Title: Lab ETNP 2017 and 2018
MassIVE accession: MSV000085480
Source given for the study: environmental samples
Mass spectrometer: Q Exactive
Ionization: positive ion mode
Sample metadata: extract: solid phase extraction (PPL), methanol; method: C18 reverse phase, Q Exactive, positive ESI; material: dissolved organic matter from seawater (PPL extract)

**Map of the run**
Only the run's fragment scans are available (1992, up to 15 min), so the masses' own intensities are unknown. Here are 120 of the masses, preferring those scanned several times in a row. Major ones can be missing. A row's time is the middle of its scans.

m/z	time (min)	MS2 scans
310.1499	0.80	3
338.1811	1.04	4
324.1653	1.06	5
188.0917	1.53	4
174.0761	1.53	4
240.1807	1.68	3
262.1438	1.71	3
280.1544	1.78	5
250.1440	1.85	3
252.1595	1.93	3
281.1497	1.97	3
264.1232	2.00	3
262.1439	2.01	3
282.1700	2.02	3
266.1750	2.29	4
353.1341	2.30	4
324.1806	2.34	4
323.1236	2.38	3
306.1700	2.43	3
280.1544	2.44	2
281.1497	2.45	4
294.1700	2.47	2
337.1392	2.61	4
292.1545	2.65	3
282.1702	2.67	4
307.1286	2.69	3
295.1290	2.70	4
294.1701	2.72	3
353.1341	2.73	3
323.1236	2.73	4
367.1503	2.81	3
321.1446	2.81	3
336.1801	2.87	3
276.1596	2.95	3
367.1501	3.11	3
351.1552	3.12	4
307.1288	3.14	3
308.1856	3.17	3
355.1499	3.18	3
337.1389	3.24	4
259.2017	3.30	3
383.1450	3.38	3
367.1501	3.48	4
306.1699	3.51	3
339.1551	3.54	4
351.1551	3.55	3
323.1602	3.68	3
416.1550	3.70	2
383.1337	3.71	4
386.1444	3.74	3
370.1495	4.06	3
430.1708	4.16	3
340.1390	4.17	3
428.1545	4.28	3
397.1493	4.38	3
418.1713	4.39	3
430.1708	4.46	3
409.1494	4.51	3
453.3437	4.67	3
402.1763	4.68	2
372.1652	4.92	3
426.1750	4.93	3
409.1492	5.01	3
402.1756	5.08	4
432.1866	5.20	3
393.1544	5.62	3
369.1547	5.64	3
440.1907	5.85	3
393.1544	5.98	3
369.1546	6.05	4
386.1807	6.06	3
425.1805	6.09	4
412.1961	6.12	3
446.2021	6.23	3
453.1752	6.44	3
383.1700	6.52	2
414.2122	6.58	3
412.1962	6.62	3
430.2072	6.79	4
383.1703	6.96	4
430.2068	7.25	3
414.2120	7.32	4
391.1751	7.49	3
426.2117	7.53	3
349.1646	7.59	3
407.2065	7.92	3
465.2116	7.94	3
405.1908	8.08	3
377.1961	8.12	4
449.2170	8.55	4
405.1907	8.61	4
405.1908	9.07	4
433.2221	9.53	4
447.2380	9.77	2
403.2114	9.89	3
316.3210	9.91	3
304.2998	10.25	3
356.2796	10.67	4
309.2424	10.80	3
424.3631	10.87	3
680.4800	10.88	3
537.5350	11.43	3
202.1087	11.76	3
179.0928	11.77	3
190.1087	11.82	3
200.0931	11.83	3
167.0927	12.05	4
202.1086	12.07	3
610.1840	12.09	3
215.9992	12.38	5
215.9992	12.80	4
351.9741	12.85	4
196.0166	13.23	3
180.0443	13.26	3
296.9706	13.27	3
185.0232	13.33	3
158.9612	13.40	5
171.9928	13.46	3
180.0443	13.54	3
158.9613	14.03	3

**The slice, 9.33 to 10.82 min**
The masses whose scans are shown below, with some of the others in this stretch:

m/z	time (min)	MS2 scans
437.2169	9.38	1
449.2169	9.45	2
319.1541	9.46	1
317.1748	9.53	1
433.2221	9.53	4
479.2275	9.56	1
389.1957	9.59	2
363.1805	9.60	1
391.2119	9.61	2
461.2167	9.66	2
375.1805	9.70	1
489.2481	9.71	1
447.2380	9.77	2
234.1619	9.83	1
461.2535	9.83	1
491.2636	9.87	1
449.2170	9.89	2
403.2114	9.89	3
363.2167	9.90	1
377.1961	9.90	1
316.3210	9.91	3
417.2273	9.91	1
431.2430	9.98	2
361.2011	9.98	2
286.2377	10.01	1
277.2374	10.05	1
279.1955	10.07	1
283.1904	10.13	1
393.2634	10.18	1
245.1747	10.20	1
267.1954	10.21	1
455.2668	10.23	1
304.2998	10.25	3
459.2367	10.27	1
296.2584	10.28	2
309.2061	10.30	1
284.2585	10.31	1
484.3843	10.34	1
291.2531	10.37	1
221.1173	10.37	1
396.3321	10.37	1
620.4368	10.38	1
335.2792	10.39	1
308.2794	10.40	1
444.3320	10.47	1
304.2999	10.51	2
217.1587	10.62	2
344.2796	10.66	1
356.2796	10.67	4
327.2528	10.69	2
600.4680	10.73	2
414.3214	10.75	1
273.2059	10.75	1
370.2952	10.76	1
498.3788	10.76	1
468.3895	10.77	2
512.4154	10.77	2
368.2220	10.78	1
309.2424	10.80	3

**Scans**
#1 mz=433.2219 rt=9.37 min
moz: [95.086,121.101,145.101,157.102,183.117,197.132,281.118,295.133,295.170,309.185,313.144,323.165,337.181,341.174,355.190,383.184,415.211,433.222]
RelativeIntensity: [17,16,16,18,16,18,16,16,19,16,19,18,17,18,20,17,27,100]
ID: Likely formula C24H32O7 ([M+H]+, ion C24H33O7+). Confidence 0.71.

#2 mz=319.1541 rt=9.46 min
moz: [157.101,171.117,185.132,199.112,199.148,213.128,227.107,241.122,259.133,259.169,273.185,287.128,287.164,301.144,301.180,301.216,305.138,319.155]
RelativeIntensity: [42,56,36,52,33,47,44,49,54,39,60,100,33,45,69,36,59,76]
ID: Composition C18H23O5+; not identified further. Confidence 1.00.

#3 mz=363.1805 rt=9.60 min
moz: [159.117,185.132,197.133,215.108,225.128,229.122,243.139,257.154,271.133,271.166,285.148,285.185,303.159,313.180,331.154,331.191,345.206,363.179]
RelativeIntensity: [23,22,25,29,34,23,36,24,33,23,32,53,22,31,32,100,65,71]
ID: Neutral losses: CH4O to 331.154, C2H4O2 to 303.159. Likely formula C20H26O6 ([M+H]+, ion C20H27O6+). Confidence 0.82.

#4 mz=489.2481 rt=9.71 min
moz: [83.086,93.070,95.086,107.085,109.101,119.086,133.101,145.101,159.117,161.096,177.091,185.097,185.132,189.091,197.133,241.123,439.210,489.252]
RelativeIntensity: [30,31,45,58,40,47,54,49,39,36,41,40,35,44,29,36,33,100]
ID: Composition C27H37O8+; not identified further. Confidence 0.91.

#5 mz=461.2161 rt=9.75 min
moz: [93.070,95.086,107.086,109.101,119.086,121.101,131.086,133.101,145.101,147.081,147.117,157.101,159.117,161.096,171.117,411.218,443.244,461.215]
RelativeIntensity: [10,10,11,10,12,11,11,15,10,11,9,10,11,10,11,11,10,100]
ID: Ion formula probably C25H33O8+. This scan alone may not settle the call. Confidence 0.77.

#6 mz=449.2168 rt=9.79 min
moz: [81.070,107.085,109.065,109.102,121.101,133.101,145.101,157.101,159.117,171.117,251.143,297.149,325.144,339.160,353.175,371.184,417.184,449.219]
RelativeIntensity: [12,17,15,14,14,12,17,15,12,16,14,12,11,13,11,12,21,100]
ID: Ion formula probably C24H33O8+. Confidence 0.81.

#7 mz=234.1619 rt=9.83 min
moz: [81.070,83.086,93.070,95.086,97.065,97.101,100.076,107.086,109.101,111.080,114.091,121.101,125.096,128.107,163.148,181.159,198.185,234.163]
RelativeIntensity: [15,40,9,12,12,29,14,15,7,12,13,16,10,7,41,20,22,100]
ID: Neutral losses: HCl to 198.185. Ion formula probably C12H25ClNO+. Confidence 0.54.
Chance of each structure for C12H24ClNO [M+H]+: 12-chlorododecanamide, NC(=O)CCCCCCCCCCCCl 0.37 | other 0.63

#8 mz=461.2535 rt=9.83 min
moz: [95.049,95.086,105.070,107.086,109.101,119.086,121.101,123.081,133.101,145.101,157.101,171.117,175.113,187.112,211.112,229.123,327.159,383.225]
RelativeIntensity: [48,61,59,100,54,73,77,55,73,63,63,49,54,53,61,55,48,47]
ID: Likely formula C26H36O7 ([M+H]+, ion C26H37O7+). Confidence 0.71.

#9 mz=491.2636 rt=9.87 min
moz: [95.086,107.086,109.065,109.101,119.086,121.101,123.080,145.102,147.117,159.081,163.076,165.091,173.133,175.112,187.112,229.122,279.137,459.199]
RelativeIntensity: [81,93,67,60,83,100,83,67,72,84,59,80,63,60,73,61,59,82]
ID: Ion formula probably C27H39O8+. Confidence 0.87.

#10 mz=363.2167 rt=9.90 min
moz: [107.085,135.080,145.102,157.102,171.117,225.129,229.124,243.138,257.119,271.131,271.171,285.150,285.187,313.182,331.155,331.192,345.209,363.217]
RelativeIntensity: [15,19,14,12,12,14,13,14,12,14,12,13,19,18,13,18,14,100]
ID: Composition C21H31O5+; not identified further.

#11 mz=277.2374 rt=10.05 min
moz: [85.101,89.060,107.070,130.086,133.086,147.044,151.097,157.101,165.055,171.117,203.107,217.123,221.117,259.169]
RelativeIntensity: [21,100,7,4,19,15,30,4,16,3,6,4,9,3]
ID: Tentatively 2-[2-(2-nonoxyethoxy)ethoxy]ethanol, CCCCCCCCCOCCOCCOCCO (C15H32O4, [M+H]+). Confidence 0.60.
Chance of each structure for C15H32O4 [M+H]+: 2-[2-(2-nonoxyethoxy)ethoxy]ethanol, CCCCCCCCCOCCOCCOCCO 0.60 | other 0.40

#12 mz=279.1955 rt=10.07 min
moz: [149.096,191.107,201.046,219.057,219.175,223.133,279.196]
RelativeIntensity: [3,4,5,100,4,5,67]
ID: Ion formula probably C17H27O3+.

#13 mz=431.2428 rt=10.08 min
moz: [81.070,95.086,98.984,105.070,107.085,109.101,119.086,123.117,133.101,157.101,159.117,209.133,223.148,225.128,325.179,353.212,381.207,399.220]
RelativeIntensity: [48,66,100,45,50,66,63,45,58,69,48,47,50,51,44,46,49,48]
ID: Likely formula C25H34O6 ([M+H]+, ion C25H35O6+). Confidence 0.71.

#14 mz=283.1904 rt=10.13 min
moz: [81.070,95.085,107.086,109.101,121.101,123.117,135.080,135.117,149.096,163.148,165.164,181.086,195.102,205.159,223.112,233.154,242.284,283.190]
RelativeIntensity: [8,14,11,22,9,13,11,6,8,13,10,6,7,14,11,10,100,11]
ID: Ion formula probably C16H27O4+. Confidence 0.80.

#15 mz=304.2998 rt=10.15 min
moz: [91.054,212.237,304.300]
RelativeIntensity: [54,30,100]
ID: Benzododecinium, CCCCCCCCCCCC[N+](C)(C)Cc1ccccc1 or a close isomer (C21H38N, [M]+). Confidence 0.97.

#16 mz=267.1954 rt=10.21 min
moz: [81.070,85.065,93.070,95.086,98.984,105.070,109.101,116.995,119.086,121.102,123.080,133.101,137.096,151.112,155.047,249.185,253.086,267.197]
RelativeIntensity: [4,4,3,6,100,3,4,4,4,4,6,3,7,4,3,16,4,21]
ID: Neutral losses: H2O to 249.185. Composition C16H27O3+; not identified further. Much of the strong signal is not assigned to this ion.

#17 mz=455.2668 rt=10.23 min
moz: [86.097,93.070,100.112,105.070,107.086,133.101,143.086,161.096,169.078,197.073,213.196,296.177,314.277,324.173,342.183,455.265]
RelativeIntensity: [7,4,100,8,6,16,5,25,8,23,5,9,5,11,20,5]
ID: By mass alone: 133.101 C10H13+, 107.086 C8H11+, 105.070 C8H9+, 100.112 C6H14N+, 86.097 C5H12N+. No confident formula. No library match.

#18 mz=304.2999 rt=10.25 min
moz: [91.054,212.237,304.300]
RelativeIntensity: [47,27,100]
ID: Benzododecinium, CCCCCCCCCCCC[N+](C)(C)Cc1ccccc1 or a close isomer (C21H38N, [M]+). Confidence 0.97.

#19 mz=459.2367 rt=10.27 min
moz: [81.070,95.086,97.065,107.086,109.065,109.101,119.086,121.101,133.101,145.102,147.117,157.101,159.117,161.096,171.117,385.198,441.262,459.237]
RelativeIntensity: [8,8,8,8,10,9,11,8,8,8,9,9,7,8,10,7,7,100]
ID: Ion formula probably C26H35O7+. This scan alone may not settle the call. Confidence 0.87.
Chance of each structure for C26H34O7 [M+H]+: COC(=O)C12CC(C)(O)C(=O)C(C)(CC3C(C)=C4CC(=O)OC(C)(C)C4=CCC31C)C21CO1 0.06 | Berkeleyone B, C=C1C2(C)CC3C4(C)CCC(=O)OC(C)(C)C4=CCC3(C)C1(C(=O)OC)C(=O)C(C)(O)C2=O 0.06 | Asperterpene M, C=C1CC2C3(C)CCC(=O)C(C)(C)C3C(=O)CC2(C)C2(C(=O)OC)C(=O)C(C)OC(=O)C12C 0.03 | other 0.85

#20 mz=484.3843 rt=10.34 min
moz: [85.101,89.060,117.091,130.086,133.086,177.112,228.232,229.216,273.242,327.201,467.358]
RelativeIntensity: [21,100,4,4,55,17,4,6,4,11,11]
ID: Neutral losses: NH3 to 467.358. [M+NH4]+ of C24H50O8; a weak lead is CCCCCCCCCCOCCOCCOCCOCCOCCOCCOCCO or something close to it. Confidence 0.65. Likely class: Organooxygen compounds.

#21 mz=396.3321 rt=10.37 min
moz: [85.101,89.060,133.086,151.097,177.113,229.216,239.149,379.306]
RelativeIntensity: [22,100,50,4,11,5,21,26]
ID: Neutral losses: NH3 to 379.306. [M+NH4]+ of C20H42O6; a weak lead is 2-[2-[2-[2-(2-decoxyethoxy)ethoxy]ethoxy]ethoxy]ethanol, CCCCCCCCCCOCCOCCOCCOCCOCCO or something close to it. Confidence 0.51.

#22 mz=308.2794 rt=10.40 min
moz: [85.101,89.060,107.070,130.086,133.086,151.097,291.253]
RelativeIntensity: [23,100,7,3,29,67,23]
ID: Neutral losses: NH3 to 291.253. [M+NH4]+ of C16H34O4; a weak lead is 2-[2-(2-decoxyethoxy)ethoxy]ethanol, CCCCCCCCCCOCCOCCOCCO or something close to it. Confidence 0.56. Likely class: Organooxygen compounds.

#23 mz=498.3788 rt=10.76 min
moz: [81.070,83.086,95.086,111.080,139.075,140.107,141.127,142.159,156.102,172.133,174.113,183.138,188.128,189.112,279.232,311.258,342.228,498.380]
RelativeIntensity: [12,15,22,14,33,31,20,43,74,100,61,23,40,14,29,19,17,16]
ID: Composition C28H52NO6+; not identified further. Confidence 0.98. Likely class: Fatty Acyls.

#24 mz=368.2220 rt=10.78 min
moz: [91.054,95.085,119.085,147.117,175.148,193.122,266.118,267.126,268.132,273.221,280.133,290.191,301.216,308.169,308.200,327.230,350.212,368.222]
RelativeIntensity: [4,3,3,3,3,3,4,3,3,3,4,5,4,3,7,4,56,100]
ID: Composition C23H30NO3+; not identified further. Confidence 0.93.

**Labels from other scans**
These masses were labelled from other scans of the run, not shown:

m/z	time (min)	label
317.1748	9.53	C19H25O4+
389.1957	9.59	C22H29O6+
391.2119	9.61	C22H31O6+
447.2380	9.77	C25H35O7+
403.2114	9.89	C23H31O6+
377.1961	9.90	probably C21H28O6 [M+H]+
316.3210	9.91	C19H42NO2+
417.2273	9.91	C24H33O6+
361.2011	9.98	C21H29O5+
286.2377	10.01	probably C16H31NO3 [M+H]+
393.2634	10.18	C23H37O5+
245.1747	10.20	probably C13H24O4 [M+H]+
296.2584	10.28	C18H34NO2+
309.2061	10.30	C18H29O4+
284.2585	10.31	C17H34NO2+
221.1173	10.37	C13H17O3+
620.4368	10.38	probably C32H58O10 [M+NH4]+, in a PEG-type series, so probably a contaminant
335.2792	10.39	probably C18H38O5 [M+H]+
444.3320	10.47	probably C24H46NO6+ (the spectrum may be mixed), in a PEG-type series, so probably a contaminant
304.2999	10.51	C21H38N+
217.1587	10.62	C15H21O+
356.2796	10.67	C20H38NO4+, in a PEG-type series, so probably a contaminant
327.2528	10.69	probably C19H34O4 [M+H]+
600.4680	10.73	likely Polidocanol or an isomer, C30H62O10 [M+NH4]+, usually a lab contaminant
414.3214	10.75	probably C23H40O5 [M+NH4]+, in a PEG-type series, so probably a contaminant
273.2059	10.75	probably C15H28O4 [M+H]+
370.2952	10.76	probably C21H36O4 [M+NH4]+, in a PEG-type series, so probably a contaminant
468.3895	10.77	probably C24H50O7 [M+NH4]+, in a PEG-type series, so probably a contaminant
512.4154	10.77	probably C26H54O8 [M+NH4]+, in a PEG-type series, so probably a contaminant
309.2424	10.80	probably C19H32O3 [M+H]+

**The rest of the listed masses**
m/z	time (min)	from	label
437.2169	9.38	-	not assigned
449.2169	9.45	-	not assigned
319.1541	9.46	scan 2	C18H23O5+
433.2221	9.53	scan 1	probably C24H32O7 [M+H]+
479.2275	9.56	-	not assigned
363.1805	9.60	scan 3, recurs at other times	probably C20H26O6 [M+H]+ (perhaps background, or a peak's tail)
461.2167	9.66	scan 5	tentatively C25H33O8+
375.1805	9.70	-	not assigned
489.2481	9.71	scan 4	C27H37O8+
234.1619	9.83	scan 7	tentatively C12H25ClNO+
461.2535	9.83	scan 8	probably C26H36O7 [M+H]+
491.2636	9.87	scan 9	tentatively C27H39O8+
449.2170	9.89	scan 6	tentatively C24H33O8+
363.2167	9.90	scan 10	probably C21H31O5+
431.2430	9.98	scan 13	probably C25H34O6 [M+H]+
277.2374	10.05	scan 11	tentatively 2-[2-(2-nonoxyethoxy)ethoxy]ethanol, C15H32O4 [M+H]+, usually a lab contaminant
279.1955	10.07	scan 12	tentatively C17H27O3+
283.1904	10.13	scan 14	tentatively C16H27O4+
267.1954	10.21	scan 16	probably C16H27O3+ (the spectrum may be mixed)
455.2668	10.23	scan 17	not assigned
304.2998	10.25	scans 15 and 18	Benzododecinium or an isomer, C21H38N [M]+, usually a lab contaminant
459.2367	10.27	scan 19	tentatively C26H35O7+
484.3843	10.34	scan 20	tentatively CCCCCCCCCCOCCOCCOCCOCCOCCOCCOCCO or an isomer, C24H50O8 [M+NH4]+, usually a lab contaminant
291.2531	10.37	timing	probably [M+H]+ of the molecule that gives 308.2794 (tentatively 2-[2-(2-decoxyethoxy)ethoxy]ethanol or an isomer), usually a lab contaminant
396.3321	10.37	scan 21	tentatively 2-[2-[2-[2-(2-decoxyethoxy)ethoxy]ethoxy]ethoxy]ethanol or an isomer, C20H42O6 [M+NH4]+, usually a lab contaminant
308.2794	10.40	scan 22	tentatively 2-[2-(2-decoxyethoxy)ethoxy]ethanol or an isomer, C16H34O4 [M+NH4]+, usually a lab contaminant
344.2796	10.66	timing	probably [M+NH4]+ of the molecule that gives 327.2528 (C19H34O4)
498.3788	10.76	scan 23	C28H52NO6+
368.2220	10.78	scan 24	C23H30NO3+

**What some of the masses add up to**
- At 10.40 min, 2 masses probably come from one molecule, tentatively 2-[2-(2-decoxyethoxy)ethoxy]ethanol or an isomer (C16H34O4), usually a lab contaminant: 308.2794 [M+NH4]+ and 291.2531 [M+H]+.
- At 10.69 min, 2 masses probably come from one molecule, C19H34O4: 327.2528 [M+H]+ and 344.2796 [M+NH4]+.